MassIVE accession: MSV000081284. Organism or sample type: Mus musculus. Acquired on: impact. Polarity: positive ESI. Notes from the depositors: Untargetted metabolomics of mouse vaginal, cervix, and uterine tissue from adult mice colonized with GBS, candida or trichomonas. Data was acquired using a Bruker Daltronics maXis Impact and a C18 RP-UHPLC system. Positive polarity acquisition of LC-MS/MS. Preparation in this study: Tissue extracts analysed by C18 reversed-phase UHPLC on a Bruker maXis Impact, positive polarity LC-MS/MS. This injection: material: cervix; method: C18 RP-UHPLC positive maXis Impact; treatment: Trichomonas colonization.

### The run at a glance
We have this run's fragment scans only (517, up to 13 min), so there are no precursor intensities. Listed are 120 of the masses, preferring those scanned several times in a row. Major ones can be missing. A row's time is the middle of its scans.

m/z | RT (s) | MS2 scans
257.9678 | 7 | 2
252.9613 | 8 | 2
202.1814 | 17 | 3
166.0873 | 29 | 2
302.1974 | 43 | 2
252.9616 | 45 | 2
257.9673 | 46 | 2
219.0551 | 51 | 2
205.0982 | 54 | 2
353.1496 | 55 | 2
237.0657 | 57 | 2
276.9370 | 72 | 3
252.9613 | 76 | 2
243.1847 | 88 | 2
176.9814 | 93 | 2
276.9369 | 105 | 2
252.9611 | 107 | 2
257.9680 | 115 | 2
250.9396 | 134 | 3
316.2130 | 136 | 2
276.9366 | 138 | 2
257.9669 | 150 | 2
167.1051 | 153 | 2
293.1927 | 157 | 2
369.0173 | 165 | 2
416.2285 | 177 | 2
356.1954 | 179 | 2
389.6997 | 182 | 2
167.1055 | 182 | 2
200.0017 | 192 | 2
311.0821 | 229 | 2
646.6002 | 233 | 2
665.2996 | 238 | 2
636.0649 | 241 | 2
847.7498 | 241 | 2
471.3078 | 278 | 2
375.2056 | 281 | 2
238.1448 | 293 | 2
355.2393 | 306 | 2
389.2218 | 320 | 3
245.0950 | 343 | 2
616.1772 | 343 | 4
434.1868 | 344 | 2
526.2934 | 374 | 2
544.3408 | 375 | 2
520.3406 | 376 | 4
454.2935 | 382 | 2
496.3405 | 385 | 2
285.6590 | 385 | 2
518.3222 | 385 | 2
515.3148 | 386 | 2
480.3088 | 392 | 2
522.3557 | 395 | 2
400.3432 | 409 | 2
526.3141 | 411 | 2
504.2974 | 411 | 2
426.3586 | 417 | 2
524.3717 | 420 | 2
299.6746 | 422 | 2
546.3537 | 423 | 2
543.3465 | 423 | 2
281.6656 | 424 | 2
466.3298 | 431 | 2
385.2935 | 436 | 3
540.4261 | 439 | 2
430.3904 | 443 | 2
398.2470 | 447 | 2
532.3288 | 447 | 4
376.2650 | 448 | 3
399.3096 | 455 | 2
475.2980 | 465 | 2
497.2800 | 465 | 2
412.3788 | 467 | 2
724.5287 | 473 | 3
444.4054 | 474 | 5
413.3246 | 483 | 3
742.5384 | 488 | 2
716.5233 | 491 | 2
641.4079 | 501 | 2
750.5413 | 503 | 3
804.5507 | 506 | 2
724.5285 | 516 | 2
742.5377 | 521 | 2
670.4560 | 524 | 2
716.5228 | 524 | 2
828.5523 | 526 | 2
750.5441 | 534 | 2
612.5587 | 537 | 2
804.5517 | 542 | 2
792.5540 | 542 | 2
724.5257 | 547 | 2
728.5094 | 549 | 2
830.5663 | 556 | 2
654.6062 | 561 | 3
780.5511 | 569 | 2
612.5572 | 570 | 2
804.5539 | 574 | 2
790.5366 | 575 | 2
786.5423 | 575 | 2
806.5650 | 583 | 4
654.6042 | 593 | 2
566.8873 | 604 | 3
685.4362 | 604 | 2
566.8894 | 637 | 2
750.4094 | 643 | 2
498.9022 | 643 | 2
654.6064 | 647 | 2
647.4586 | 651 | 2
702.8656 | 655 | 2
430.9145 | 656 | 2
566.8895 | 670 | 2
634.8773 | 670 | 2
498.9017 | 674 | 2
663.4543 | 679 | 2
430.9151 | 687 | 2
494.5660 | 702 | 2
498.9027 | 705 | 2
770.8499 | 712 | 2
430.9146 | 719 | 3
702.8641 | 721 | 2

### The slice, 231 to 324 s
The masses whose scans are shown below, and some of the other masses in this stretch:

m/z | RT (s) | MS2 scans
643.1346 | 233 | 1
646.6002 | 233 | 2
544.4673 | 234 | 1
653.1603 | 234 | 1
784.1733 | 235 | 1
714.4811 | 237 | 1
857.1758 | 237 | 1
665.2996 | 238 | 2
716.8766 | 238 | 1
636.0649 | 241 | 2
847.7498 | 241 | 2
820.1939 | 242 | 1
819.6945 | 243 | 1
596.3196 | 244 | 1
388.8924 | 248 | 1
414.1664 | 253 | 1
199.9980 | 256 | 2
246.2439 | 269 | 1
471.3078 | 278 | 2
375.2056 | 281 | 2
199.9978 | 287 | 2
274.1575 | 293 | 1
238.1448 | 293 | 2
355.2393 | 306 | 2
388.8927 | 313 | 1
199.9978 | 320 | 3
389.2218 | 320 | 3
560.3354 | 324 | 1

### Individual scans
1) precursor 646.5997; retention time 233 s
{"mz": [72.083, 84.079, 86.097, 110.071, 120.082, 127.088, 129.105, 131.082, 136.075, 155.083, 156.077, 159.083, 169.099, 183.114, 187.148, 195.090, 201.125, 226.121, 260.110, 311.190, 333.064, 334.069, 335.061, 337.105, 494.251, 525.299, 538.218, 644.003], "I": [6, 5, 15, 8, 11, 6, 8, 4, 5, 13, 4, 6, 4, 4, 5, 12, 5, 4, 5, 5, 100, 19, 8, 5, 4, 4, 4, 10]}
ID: Low-mass fragments fit 127.088 C6H11N2O+, 120.082 C8H10N+, 86.097 C5H12N+. No formula scored well. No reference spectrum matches.

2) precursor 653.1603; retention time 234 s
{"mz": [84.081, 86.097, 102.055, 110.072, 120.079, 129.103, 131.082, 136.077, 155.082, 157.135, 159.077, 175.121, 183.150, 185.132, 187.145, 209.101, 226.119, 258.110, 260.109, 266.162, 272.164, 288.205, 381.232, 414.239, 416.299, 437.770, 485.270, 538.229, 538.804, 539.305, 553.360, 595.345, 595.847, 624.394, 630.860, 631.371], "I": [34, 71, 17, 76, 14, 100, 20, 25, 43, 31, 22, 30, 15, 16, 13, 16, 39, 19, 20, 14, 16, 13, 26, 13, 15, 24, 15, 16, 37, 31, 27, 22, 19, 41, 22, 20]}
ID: Low-mass fragments fit 159.077 C6H11N2O3+, 155.082 C7H11N2O2+, 136.077 C8H10NO+, 131.082 C5H11N2O2+, 129.103 C6H13N2O+, 102.055 C4H8NO2+, 86.097 C5H12N+, 84.081 C5H10N+. No formula scored well. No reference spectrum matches.

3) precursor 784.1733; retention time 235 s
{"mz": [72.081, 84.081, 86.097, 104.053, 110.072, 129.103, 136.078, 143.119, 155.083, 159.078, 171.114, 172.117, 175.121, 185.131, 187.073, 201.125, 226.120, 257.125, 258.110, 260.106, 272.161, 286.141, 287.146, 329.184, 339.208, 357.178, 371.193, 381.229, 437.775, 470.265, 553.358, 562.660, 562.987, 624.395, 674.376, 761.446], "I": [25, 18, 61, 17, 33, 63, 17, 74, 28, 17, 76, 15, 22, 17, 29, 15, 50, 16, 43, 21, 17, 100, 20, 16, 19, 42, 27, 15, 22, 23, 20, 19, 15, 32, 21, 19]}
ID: Low-mass fragments fit 159.078 C6H11N2O3+, 129.103 C6H13N2O+, 110.072 C5H8N3+, 86.097 C5H12N+, 84.081 C5H10N+, 72.081 C4H10N+. No formula scored well. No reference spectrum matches.

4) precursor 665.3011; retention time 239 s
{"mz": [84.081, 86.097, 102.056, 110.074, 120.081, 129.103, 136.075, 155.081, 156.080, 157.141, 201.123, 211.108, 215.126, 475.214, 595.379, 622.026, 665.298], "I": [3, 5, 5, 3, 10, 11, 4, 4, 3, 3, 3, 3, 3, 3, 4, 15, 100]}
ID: Low-mass fragments fit 129.103 C6H13N2O+, 120.081 C8H10N+, 86.097 C5H12N+, 84.081 C5H10N+. No formula scored well. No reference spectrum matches.

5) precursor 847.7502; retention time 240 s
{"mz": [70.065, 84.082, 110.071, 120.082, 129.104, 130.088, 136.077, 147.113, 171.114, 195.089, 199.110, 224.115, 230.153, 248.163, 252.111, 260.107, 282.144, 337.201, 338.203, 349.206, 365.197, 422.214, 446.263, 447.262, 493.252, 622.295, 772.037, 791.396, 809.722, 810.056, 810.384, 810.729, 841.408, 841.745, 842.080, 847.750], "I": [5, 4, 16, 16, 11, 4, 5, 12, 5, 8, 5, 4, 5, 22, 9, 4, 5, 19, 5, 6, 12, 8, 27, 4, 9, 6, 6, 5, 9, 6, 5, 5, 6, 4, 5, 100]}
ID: Low-mass fragments fit 171.114 C8H15N2O2+, 147.113 C6H15N2O2+, 110.071 C5H8N3+, 84.082 C5H10N+, 70.065 C4H8N+. No formula scored well. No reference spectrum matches.

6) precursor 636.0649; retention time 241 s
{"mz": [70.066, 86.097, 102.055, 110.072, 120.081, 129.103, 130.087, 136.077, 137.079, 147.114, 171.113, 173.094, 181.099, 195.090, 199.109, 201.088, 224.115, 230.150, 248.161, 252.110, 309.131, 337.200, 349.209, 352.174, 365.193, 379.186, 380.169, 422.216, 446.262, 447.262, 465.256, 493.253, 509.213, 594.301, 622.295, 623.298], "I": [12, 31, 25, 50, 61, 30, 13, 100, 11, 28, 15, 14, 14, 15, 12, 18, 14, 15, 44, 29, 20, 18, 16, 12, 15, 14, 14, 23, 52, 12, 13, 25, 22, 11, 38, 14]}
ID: Low-mass fragments fit 136.077 C8H10NO+, 130.087 C6H12NO2+, 129.103 C6H13N2O+, 120.081 C8H10N+, 110.072 C5H8N3+, 102.055 C4H8NO2+, 86.097 C5H12N+, 70.066 C4H8N+. No formula scored well. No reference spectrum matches.

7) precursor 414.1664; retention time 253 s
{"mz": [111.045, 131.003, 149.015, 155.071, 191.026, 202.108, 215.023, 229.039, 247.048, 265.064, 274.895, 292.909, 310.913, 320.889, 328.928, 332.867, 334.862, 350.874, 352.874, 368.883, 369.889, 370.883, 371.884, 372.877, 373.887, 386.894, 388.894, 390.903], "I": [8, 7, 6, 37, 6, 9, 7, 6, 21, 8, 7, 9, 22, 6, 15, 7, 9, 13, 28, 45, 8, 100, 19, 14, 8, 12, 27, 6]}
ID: Low-mass fragments fit 155.071 C8H11O3+, 111.045 C6H7O2+. No formula scored well. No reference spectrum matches.

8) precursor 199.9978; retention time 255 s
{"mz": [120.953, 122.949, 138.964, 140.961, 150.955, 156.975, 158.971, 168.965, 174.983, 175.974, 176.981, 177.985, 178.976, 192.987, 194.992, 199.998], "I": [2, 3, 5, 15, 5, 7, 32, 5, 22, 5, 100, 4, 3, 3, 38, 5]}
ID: Likely inorganic or metal-containing ion.

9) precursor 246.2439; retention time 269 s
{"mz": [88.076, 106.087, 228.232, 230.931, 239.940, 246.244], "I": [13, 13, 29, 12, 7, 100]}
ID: Ion formula C14H32NO2+; adduct and structure open.
Candidates, with the chance of each:
  46% 2-[decyl(2-hydroxyethyl)amino]ethanol, CCCCCCCCCCN(CCO)CCO as [M+H]+
  10% Myristic acid, CCCCCCCCCCCCCC(=O)O as [M+NH4]+
  44% something else
Fragment ions:
  m/z 88.076 C4H10NO+
  m/z 106.087 C4H12NO2+
  m/z 228.232 C14H30NO+ (H2O lost)
  m/z 246.244 C14H32NO2+ precursor

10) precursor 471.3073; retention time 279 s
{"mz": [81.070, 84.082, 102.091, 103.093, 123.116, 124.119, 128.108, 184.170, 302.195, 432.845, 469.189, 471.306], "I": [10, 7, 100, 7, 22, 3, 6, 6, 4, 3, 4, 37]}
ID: Ion C24H43N2O7+, likely [M+H]+ of C24H42N2O7; structure open.
Fragment ions:
  m/z 81.070 C6H9+
  m/z 84.082 C5H10N+
  m/z 102.091 C5H12NO+
  m/z 128.108 C7H14NO+
  m/z 184.170 C11H22NO+
  m/z 471.306 C24H43N2O7+ precursor

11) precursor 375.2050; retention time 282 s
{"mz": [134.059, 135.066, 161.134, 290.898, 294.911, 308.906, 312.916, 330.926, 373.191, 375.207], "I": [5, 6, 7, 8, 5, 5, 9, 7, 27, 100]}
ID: Ion formula C22H28N2NaO2+; adduct and structure open. This ion alone may not settle the call.

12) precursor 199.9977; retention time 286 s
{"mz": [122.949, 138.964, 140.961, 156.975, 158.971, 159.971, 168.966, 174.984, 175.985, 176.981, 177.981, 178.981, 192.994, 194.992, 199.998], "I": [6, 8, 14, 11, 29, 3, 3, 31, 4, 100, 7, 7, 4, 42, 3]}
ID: Likely inorganic or metal-containing ion.

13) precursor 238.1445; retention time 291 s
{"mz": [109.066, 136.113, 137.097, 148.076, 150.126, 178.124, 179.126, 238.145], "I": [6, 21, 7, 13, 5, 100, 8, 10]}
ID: Ion C13H20NO3+, likely [M+H]+ of C13H19NO3; structure open.
Fragment ions:
  m/z 136.113 C9H14N+
  m/z 137.097 C9H13O+
  m/z 148.076 C9H10NO+ (C4H10O2 lost)
  m/z 178.124 C11H16NO+ (C2H4O2 lost)
  m/z 238.145 C13H20NO3+ precursor

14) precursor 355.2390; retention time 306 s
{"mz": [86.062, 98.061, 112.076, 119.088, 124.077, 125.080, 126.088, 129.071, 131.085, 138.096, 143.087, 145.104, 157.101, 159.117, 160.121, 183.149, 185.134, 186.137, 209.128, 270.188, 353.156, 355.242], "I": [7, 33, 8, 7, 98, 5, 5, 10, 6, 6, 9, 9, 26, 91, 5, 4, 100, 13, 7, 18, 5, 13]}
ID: Ion formula probably C22H31N2O2+.
Fragment ions:
  m/z 98.061 C5H8NO+
  m/z 112.076 C6H10NO+
  m/z 124.077 C7H10NO+
  m/z 129.071 C10H9+
  m/z 157.101 C12H13+
  m/z 159.117 C12H15+
  m/z 185.134 C14H17+
  m/z 355.242 C22H31N2O2+ precursor

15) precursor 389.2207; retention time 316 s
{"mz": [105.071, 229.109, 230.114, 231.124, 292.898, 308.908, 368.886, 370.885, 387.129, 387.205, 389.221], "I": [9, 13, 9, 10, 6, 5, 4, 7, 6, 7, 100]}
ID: Ion formula probably C21H25N8+. This scan alone may not settle the call.

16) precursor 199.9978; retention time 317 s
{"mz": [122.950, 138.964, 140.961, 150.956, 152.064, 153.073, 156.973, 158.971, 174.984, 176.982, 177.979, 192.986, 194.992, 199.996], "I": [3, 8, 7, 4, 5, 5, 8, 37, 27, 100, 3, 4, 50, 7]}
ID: Likely inorganic or metal-containing ion.

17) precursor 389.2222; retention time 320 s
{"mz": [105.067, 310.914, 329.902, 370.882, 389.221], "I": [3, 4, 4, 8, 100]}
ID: Ion formula probably C23H30N2NaO2+. This scan alone may not settle the call.

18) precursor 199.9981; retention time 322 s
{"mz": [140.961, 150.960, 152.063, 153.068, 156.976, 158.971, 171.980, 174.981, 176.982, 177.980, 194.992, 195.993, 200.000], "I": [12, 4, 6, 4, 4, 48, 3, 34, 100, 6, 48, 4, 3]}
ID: Likely inorganic or metal-containing ion.

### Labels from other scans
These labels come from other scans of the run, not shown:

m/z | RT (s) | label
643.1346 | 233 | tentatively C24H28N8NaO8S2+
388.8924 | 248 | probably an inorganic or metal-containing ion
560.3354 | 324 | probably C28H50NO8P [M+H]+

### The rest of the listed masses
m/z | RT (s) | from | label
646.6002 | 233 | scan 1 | unlabelled
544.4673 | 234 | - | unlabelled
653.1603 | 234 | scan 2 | unlabelled
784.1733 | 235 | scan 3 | unlabelled
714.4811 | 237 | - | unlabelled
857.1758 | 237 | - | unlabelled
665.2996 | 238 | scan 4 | unlabelled
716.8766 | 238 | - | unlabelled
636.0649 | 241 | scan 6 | unlabelled
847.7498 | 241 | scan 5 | unlabelled
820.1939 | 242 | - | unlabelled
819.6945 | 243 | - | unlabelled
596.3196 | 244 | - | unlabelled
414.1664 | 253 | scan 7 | unlabelled
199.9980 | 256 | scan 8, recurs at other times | probably an inorganic or metal-containing ion (perhaps background, or a peak's tail)
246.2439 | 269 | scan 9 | C14H32NO2+
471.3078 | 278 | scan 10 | probably C24H42N2O7 [M+H]+
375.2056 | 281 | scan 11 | probably C22H28N2NaO2+
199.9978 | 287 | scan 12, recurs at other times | probably an inorganic or metal-containing ion (perhaps background, or a peak's tail)
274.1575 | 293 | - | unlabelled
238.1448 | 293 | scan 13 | probably C13H19NO3 [M+H]+
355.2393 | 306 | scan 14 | tentatively C22H31N2O2+
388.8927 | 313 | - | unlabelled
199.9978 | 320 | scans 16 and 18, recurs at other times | probably an inorganic or metal-containing ion (perhaps background, or a peak's tail)
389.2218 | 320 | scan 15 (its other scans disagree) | tentatively C21H25N8+